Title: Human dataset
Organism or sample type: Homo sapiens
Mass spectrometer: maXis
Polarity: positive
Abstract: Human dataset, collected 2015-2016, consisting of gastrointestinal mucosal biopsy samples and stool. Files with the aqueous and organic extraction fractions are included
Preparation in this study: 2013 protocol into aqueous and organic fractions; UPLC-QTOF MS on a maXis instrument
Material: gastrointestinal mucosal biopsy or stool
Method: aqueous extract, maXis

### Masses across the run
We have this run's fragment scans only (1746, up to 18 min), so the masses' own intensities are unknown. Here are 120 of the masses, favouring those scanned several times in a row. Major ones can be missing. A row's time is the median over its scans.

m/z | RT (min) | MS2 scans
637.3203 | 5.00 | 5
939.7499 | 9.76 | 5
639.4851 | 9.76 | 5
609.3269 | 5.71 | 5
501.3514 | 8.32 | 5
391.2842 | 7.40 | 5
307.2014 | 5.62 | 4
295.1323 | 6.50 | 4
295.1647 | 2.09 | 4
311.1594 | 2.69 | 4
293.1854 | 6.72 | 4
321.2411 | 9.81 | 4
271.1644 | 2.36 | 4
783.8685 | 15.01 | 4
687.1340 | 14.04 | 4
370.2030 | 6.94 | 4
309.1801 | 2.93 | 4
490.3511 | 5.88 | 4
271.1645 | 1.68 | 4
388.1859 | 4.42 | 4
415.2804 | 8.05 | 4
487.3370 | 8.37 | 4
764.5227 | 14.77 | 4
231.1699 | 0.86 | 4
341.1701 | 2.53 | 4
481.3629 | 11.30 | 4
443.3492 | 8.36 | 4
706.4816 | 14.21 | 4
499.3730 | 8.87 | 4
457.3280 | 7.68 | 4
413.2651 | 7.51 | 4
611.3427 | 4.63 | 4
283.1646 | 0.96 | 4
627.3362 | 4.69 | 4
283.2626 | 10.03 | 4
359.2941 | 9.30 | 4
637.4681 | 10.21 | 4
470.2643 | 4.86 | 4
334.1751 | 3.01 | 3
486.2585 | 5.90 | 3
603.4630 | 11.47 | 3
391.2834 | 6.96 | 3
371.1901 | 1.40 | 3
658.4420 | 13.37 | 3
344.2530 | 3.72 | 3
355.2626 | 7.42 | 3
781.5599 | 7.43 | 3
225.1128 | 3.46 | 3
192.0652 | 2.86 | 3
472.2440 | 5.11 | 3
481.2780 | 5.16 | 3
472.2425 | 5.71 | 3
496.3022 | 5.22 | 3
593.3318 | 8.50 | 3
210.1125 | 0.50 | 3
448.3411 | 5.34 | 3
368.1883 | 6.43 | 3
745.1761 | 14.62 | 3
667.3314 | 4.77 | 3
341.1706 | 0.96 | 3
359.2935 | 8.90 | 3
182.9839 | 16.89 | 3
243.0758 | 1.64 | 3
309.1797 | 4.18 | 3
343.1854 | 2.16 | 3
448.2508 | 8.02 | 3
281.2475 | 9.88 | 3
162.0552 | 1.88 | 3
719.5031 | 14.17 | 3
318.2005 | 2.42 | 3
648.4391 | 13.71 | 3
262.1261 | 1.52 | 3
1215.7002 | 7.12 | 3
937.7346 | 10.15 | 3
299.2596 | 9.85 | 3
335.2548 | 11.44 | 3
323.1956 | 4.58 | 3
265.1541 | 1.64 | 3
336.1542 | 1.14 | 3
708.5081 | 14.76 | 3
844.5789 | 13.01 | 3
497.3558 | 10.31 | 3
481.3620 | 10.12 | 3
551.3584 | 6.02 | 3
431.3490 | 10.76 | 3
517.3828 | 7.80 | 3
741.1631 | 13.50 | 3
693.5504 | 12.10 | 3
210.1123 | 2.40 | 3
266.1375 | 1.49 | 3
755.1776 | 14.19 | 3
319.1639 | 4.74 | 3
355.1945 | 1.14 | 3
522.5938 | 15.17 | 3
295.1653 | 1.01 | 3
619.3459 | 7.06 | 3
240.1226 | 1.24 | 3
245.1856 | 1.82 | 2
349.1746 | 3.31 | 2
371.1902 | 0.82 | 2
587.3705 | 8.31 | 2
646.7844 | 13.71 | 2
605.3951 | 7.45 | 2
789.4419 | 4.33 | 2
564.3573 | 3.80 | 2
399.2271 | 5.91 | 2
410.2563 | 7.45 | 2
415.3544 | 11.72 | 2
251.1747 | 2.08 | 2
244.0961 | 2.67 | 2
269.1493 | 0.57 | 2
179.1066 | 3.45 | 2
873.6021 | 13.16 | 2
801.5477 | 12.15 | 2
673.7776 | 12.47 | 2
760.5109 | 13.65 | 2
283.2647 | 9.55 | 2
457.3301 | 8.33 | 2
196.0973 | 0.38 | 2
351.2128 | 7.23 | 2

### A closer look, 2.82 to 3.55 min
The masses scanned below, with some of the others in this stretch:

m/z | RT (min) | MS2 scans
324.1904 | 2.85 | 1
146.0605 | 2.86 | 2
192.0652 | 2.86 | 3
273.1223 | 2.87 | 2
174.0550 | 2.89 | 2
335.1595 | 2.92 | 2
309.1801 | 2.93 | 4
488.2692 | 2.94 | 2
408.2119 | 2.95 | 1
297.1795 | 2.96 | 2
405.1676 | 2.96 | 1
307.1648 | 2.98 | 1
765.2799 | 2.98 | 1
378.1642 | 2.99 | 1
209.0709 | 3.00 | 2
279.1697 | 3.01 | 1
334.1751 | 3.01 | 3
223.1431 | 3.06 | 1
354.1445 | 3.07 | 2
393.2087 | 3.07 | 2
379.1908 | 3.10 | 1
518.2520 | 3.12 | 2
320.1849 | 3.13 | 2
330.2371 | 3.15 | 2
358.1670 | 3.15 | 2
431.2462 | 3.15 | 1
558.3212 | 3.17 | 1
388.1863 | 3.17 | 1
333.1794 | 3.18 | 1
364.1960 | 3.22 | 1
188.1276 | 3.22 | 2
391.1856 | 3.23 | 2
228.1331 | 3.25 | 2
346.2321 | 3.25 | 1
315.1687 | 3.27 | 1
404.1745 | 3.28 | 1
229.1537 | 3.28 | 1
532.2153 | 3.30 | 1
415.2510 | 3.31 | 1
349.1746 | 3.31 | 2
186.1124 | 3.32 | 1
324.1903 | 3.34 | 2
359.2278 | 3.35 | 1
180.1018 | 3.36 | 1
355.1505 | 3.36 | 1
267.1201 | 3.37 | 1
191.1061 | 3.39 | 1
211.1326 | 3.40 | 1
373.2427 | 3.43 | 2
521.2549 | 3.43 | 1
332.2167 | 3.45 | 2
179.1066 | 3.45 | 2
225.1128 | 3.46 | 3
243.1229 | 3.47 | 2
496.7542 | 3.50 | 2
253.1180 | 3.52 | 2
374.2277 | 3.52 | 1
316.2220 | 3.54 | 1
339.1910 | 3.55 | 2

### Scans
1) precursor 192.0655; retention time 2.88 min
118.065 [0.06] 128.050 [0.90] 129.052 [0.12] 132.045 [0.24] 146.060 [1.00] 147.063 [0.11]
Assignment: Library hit: (2-oxo-2,3-dihydro-1H-indol-3-yl)acetic acid; C10H9NO3; [M+H]+; O=C(O)CC1C(O)=Nc2ccccc21.
Fragment ions: 118.065: C8H8N+ (C2H2O3 lost); 128.050: C9H6N+ (CH2O2 + H2O lost); 132.045: C8H6NO+ (piece *C1C(O)=Nc2ccccc21); 146.060: C9H8NO+ (CH2O2 lost)

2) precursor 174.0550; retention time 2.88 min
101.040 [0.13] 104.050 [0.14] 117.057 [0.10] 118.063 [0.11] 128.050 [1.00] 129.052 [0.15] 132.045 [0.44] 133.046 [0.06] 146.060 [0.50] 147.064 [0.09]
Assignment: Comes out with scan 1, and the two masses fit one molecule, C10H9NO3, as [M+H]+ there and [M+H-H2O]+ here. The ion is then C10H8NO2+.
Fragment ions: 104.050: C7H6N+ (C3H2O2 lost); 128.050: C9H6N+ (CH2O2 lost); 132.045: C8H6NO+ (C2H2O lost); 146.060: C9H8NO+ (CO lost)

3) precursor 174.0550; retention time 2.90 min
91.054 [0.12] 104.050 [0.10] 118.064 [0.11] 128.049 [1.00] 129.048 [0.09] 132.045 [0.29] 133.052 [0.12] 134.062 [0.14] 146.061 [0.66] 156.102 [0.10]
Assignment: Appears at about the same time as scan 1, and the two masses fit one molecule, C10H9NO3, as [M+H]+ there and [M+H-H2O]+ here. So this ion is probably C10H8NO2+.
Fragment ions: 91.054: C7H7+ (C3HNO2 lost); 104.050: C7H6N+ (C3H2O2 lost); 128.049: C9H6N+ (CH2O2 lost); 132.045: C8H6NO+ (C2H2O lost); 133.052: C8H7NO+•; 146.061: C9H8NO+ (CO lost)

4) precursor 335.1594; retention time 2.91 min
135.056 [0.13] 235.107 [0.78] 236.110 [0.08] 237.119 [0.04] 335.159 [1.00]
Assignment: Likely formula C17H22N2O5 ([M+H]+, ion C17H23N2O5+). A better scan would help confirm this. (p = 0.77).
Fragment ions: 235.107: C12H15N2O3+; 335.159: C17H23N2O5+ precursor

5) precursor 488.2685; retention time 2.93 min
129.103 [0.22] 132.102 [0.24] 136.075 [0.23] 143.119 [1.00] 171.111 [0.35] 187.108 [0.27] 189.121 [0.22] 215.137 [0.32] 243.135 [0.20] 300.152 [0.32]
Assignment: Likely formula C21H37N5O8 ([M+H]+, ion C21H38N5O8+). A better scan would help confirm this. (p = 0.85).
Fragment ions: 132.102: C6H14NO2+; 136.075: C8H10NO+; 143.119: C7H15N2O+; 187.108: C8H15N2O3+; 243.135: C11H19N2O4+

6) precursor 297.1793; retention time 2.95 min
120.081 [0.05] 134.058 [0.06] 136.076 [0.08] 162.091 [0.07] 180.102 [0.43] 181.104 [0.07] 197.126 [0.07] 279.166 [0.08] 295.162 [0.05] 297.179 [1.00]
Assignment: Likely formula C15H24N2O4 ([M+H]+, ion C15H25N2O4+). A better scan would help confirm this. (p = 0.76).
Fragment ions: 120.081: C8H10N+; 136.076: C8H10NO+; 162.091: C10H12NO+; 180.102: C10H14NO2+; 297.179: C15H25N2O4+ precursor

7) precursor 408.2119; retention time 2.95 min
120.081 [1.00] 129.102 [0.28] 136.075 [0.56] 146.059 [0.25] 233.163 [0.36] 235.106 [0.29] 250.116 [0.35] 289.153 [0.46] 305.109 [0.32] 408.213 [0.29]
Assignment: Small ions: 136.075 C8H10NO+, 129.102 C6H13N2O+, 120.081 C8H10N+. Possible markers: 136.075 (tyrosine immonium), 120.081 (phenylalanine immonium). Formula candidates: C20H30N3O6+, score 0.28. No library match.

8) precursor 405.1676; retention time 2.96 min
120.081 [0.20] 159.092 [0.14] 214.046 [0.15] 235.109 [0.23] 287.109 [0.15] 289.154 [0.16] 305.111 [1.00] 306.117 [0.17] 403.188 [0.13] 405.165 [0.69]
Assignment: Small ions: 159.092 C10H11N2+, 120.081 C8H10N+. Possible markers: 120.081 (phenylalanine immonium). No formula scored well. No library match.

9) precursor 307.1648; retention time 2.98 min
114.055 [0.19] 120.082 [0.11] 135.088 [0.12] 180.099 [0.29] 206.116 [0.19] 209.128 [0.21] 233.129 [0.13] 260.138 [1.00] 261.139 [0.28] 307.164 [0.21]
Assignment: Best ion formula, uncertain: C16H23N2O4+. The call may need more than this one scan.

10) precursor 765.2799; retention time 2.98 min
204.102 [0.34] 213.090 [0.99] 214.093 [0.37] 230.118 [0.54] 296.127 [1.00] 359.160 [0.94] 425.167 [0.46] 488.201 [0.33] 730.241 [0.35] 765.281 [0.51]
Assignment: [M+H]+ of C34H44N4O16; a weak lead is NCc1cc(COc2ccc(CCNC(=O)CCC(NC(=O)CCC(NC(=O)C(O)CC(C(=O)O)C(CCC(=O)O)C(=O)O)C(=O)O)C(=O)O)cc2)co1 or something close to it. (p = 0.51).
Chance of each structure for C34H44N4O16 [M+H]+: NCc1cc(COc2ccc(CCNC(=O)CCC(NC(=O)CCC(NC(=O)C(O)CC(C(=O)O)C(CCC(=O)O)C(=O)O)C(=O)O)C(=O)O)cc2)co1: 12%; not listed: 88%
Fragment ions: 204.102: C12H14NO2+; 213.090: C14H13O2+; 230.118: C14H16NO2+; 296.127: C18H18NO3+; 359.160: C19H23N2O5+; 425.167: C18H25N4O8+; 488.201: C24H30N3O8+; 765.281: C34H45N4O16+ precursor

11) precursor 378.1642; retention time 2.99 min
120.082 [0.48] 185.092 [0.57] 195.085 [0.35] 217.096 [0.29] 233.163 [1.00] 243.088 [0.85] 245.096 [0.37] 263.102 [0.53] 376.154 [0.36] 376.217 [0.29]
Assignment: Best ion formula, uncertain: C18H24N3O6+. A better scan would help confirm this.

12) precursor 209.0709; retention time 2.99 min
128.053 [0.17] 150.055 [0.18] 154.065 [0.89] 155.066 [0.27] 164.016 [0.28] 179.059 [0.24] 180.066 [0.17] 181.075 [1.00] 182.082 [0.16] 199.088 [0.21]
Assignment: Ion formula C13H9N2O+; adduct and structure open. A better scan would help confirm this.

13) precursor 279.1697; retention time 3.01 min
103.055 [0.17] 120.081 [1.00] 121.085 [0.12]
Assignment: Elutes with scan 6, and together they fit one molecule, C15H24N2O4, as [M+H]+ there and [M+H-H2O]+ here. The ion is then C15H23N2O3+.
Fragment ions: 103.055: C8H7+; 120.081: C8H10N+

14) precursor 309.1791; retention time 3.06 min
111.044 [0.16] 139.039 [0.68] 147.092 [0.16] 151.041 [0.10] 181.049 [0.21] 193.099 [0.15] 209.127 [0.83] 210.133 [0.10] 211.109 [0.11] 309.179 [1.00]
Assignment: Small ions: 147.092 C9H11N2+, 139.039 C7H7O3+, 111.044 C6H7O2+. Formula candidates: C16H25N2O4+, score 0.43. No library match.

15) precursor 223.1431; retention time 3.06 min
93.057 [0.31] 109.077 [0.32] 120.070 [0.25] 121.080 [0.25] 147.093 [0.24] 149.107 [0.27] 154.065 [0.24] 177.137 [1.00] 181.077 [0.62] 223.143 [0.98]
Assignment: Best ion formula, uncertain: C12H19N2O2+.

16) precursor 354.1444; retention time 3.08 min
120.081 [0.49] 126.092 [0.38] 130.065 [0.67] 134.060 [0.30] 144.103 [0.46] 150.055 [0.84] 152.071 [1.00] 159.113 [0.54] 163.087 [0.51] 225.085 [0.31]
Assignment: Likely metal adduct ion. (p = 0.52)

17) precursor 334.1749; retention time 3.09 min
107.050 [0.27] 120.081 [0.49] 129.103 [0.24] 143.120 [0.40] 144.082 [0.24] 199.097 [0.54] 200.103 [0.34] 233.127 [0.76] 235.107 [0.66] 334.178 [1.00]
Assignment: Small ions: 120.081 C8H10N+. Possible markers: 120.081 (phenylalanine immonium). No formula scored well. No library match.

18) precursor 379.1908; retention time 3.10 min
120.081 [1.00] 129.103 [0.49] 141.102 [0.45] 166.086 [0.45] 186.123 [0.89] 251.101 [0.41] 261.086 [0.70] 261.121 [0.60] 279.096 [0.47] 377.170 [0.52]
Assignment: Small ions: 141.102 C7H13N2O+, 129.103 C6H13N2O+, 120.081 C8H10N+. Possible markers: 120.081 (phenylalanine immonium). No formula scored well. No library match.

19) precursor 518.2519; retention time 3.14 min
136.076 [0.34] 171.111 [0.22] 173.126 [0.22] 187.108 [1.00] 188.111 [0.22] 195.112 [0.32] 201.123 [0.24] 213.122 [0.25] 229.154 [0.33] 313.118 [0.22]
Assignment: Small ions: 136.076 C8H10NO+. Possible markers: 136.076 (tyrosine immonium). No formula scored well. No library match.

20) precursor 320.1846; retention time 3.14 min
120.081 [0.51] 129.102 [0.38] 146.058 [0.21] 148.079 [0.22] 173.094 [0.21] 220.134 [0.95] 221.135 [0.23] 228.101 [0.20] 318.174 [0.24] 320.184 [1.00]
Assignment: Likely formula C18H25NO4 ([M+H]+, ion C18H26NO4+).

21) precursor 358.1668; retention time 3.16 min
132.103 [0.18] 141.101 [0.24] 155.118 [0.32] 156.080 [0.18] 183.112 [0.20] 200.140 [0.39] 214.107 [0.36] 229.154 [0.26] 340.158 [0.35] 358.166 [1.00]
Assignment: Losses from the precursor: H2O to 340.158. Small ions: 155.118 C8H15N2O+. No formula scored well. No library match.

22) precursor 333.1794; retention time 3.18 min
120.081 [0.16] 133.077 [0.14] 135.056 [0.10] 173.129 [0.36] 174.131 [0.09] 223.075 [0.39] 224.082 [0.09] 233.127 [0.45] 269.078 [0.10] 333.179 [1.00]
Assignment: Likely formula C18H24N2O4 ([M+H]+, ion C18H25N2O4+). A better scan would help confirm this. (p = 0.73).
Fragment ions: 120.081: C8H10N+; 173.129: C8H17N2O2+; 223.075: C15H11O2+; 233.127: C13H17N2O2+; 333.179: C18H25N2O4+ precursor

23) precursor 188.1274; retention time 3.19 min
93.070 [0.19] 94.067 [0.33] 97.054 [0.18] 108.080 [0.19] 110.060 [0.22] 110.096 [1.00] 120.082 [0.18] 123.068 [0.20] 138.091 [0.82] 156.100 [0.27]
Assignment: Likely formula C9H17NO3 ([M+H]+, ion C9H18NO3+). A better scan would help confirm this. (p = 0.87).
Fragment ions: 93.070: C7H9+; 108.080: C7H10N+; 110.060: C6H8NO+; 110.096: C7H12N+ (C2H6O3 lost); 120.082: C8H10N+; 123.068: C7H9NO+•; 138.091: C8H12NO+

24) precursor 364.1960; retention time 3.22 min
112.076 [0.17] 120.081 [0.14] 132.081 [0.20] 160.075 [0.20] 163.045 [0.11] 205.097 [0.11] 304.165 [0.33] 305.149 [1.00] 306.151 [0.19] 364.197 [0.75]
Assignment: Likely metal adduct ion. (p = 0.50)

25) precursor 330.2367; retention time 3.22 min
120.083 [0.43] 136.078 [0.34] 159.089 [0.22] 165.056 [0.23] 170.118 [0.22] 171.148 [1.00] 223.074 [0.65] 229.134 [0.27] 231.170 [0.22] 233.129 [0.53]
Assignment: Best ion formula, uncertain: C16H32N3O4+. A better scan would help confirm this. Much of the strong signal is not assigned to this ion.

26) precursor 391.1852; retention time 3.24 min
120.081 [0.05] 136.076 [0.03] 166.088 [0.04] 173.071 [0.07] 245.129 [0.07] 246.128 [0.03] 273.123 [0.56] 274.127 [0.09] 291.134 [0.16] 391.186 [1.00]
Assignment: Losses from the precursor: C6H10O4 to 245.129. Formula candidates: C20H27N2O6+, score 0.80. Top candidate: [M+H]+ of C20H26N2O6. Assuming C20H27N2O6+: assigned product ions: 291.134 C15H19N2O4+, 273.123 C15H17N2O3+, 246.128 C18H16N+, 245.129 C14H17N2O2+, 173.071 C10H9N2O+, 136.076 C8H10NO+, 120.081 C8H10N+. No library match.

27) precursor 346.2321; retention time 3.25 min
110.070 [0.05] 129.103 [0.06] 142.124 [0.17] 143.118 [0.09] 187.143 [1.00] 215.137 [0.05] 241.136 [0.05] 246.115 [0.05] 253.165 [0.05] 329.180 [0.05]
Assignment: Best ion formula, uncertain: C16H32N3O5+. (p = 0.59). Likely class: Carboxylic acids and derivatives.
Chance of each structure for C16H31N3O5 [M+H]+: Thr-Leu-Leu, CC(C)CC(NC(=O)C(CC(C)C)NC(=O)C(N)C(C)O)C(=O)O: 19%; Thr-Ile-Leu, CCC(C)C(NC(=O)C(N)C(C)O)C(=O)NC(CC(C)C)C(=O)O: 8%; Thr-Leu-Ile, CCC(C)C(NC(=O)C(CC(C)C)NC(=O)C(N)C(C)O)C(=O)O: 7%; Thr-Ile-Ile, CCC(C)C(NC(=O)C(NC(=O)C(N)C(C)O)C(C)CC)C(=O)O: 6%; not listed: 60%
Fragment ions: 110.070: C5H8N3+; 129.103: C6H13N2O+; 143.118: C7H15N2O+; 187.143: C9H19N2O2+

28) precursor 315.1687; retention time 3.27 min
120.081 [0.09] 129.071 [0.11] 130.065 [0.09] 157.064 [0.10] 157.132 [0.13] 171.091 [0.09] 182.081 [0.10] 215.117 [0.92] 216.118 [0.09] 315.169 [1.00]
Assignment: Best ion formula, uncertain: C18H23N2O3+. A better scan would help confirm this. (p = 0.78).
Chance of each structure for C18H22N2O3 [M+H]+: CN1CCC(c2cn(C(=O)OC(C)(C)C)c3ccccc23)C1=O: 10%; not listed: 90%
Fragment ions: 120.081: C8H10N+; 130.065: C9H8N+; 157.064: C11H9O+; 171.091: C11H11N2+; 182.081: C9H12NO3+; 215.117: C13H15N2O+; 315.169: C18H23N2O3+ precursor

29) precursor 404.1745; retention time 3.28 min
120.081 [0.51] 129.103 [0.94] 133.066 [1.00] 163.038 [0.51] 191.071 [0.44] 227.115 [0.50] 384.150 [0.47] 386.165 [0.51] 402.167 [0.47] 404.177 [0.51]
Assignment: Losses from the precursor: H2O to 386.165. Small ions: 120.081 C8H10N+. Possible markers: 120.081 (phenylalanine immonium). No formula scored well. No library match.

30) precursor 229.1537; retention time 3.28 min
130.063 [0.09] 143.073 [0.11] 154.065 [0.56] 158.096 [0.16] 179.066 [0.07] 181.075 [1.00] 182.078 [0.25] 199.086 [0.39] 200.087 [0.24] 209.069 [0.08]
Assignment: Best ion formula, uncertain: C11H21N2O3+. This ion alone may not settle the call. Much of the strong signal is not assigned to this ion.

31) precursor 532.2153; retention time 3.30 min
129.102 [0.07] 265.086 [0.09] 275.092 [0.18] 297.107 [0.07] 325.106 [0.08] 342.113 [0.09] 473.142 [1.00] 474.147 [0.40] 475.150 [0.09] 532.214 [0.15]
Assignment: Losses from the precursor: C3H9N to 473.142. Small ions: 129.102 C6H13N2O+. No formula scored well. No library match.

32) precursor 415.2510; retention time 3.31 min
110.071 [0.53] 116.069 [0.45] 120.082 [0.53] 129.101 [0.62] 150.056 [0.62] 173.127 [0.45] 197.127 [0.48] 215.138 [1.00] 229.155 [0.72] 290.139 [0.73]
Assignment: Small ions: 110.071 C5H8N3+. Possible markers: 110.071 (histidine immonium). No formula scored well. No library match.

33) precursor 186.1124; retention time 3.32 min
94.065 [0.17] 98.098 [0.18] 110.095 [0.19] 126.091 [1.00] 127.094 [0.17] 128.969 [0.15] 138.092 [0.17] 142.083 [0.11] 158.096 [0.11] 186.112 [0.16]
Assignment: Best ion formula, uncertain: C9H16NO3+.

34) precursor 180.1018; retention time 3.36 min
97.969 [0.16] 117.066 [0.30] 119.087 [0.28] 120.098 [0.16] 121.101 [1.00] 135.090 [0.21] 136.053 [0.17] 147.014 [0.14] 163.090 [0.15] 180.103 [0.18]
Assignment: Likely formula C10H13NO2 ([M+H]+, ion C10H14NO2+). Much of the strong signal is not assigned to this ion.

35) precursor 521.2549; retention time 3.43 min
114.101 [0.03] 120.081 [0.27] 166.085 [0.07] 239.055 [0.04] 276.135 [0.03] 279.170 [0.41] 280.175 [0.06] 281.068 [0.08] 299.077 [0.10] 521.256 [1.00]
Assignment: Small ions: 120.081 C8H10N+. Possible markers: 120.081 (phenylalanine immonium). No formula scored well. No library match.

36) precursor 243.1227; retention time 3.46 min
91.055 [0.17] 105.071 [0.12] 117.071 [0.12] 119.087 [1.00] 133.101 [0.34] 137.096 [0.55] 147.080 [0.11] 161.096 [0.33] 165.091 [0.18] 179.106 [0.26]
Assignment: Likely formula C12H18O5 ([M+H]+, ion C12H19O5+). (p = 0.97).
Fragment ions: 91.055: C7H7+; 117.071: C9H9+; 133.101: C10H13+; 137.096: C9H13O+; 147.080: C10H11O+; 161.096: C11H13O+; 165.091: C10H13O2+ (C2H6O3 lost); 179.106: C11H15O2+ (CH2O2 + H2O lost)

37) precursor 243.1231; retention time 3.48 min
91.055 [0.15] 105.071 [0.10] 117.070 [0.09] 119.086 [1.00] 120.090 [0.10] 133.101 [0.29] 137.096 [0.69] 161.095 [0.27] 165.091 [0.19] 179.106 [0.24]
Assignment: Likely formula C12H18O5 ([M+H]+, ion C12H19O5+). (p = 0.96).
Fragment ions: 105.071: C8H9+; 117.070: C9H9+; 119.086: C9H11+; 133.101: C10H13+; 137.096: C9H13O+; 161.095: C11H13O+; 165.091: C10H13O2+ (C2H6O3 lost); 179.106: C11H15O2+ (CH2O2 + H2O lost)

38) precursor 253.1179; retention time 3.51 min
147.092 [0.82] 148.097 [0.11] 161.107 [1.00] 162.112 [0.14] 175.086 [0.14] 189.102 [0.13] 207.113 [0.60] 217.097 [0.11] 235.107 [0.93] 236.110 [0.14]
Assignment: Likely formula C12H16N2O4 ([M+H]+, ion C12H17N2O4+). (p = 0.99). Likely class: Diazines.
Chance of each structure for C12H16N2O4 [M+H]+: 3-ethyl-2,5-pyrazinedipropanoic acid, CCc1nc(CCC(=O)O)cnc1CCC(=O)O: 43%; Cc1nc(CCC(=O)O)c(C)nc1CCC(=O)O: 11%; O=C(O)CCCc1cnc(CCCC(=O)O)cn1 (in silico): 3%; not listed: 43%
Fragment ions: 147.092: C9H11N2+; 161.107: C10H13N2+ (C2H4O4 lost); 175.086: C10H11N2O+ (C2H6O3 lost); 189.102: C11H13N2O+ (CH2O2 + H2O lost); 207.113: C11H15N2O2+ (CH2O2 lost); 217.097: C12H13N2O2+ (2 H2O lost); 235.107: C12H15N2O3+ (H2O lost)

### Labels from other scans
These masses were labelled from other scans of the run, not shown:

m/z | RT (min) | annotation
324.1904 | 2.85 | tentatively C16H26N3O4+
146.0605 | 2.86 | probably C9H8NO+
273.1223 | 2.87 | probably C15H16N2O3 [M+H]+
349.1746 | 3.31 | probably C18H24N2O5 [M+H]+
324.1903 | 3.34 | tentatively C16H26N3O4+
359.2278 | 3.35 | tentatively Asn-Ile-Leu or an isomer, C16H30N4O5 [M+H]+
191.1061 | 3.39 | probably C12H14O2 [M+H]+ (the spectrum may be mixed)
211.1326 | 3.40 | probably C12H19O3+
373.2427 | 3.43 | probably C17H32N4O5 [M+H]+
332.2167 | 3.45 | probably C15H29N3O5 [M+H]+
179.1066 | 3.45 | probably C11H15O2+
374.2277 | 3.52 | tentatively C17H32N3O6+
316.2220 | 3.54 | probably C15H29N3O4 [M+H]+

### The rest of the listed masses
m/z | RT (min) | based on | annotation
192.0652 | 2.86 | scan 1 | putatively (2-oxo-2,3-dihydro-1H-indol-3-yl)acetic acid, C10H9NO3 [M+H]+
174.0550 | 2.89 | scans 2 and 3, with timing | probably [M+H-H2O]+ of the molecule that gives 192.0652 (putatively (2-oxo-2,3-dihydro-1H-indol-3-yl)acetic acid)
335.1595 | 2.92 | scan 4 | probably C17H22N2O5 [M+H]+
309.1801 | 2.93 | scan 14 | no label
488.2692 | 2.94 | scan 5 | probably C21H37N5O8 [M+H]+
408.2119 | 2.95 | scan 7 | no label
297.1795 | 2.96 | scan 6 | probably C15H24N2O4 [M+H]+
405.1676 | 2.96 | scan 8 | no label
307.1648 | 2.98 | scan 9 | tentatively C16H23N2O4+
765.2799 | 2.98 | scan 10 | tentatively NCc1cc(COc2ccc(CCNC(=O)CCC(NC(=O)CCC(NC(=O)C(O)CC(C(=O)O)C(CCC(=O)O)C(=O)O)C(=O)O)C(=O)O)cc2)co1 or an isomer, C34H44N4O16 [M+H]+
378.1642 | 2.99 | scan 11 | tentatively C18H24N3O6+
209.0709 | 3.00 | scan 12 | probably C13H9N2O+
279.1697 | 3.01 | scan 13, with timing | probably [M+H-H2O]+ of the molecule that gives 297.1795 (C15H24N2O4)
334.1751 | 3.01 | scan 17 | no label
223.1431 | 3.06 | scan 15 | tentatively C12H19N2O2+
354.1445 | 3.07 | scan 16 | probably a metal adduct ion
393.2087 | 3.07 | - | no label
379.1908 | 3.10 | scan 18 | no label
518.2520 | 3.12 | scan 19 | no label
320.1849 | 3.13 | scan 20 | probably C18H25NO4 [M+H]+
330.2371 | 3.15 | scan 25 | tentatively C16H32N3O4+ (the spectrum may be mixed)
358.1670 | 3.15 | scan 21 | no label
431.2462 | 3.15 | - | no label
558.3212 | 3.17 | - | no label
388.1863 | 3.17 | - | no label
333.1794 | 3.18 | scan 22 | probably C18H24N2O4 [M+H]+
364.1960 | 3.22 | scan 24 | probably a metal adduct ion
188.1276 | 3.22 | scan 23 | probably C9H17NO3 [M+H]+
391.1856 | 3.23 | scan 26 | no label
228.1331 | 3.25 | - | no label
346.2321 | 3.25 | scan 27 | tentatively C16H32N3O5+
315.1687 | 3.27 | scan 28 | tentatively C18H23N2O3+
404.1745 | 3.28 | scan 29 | no label
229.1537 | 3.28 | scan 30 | tentatively C11H21N2O3+ (the spectrum may be mixed)
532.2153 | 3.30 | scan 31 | no label
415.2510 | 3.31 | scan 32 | no label
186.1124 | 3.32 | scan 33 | tentatively C9H16NO3+
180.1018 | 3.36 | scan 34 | probably C10H13NO2 [M+H]+ (the spectrum may be mixed)
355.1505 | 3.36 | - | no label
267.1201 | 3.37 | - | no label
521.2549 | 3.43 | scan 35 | no label
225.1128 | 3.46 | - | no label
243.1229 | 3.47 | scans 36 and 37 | probably C12H18O5 [M+H]+
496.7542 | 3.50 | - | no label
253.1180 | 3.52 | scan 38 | probably C12H16N2O4 [M+H]+
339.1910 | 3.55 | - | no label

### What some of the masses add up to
- At 2.86 min, 2 masses probably come from one molecule, putatively (2-oxo-2,3-dihydro-1H-indol-3-yl)acetic acid (C10H9NO3): 192.0652 [M+H]+ and 174.0550 [M+H-H2O]+.
- At 2.96 min, 2 masses probably come from one molecule, C15H24N2O4: 297.1795 [M+H]+ and 279.1697 [M+H-H2O]+.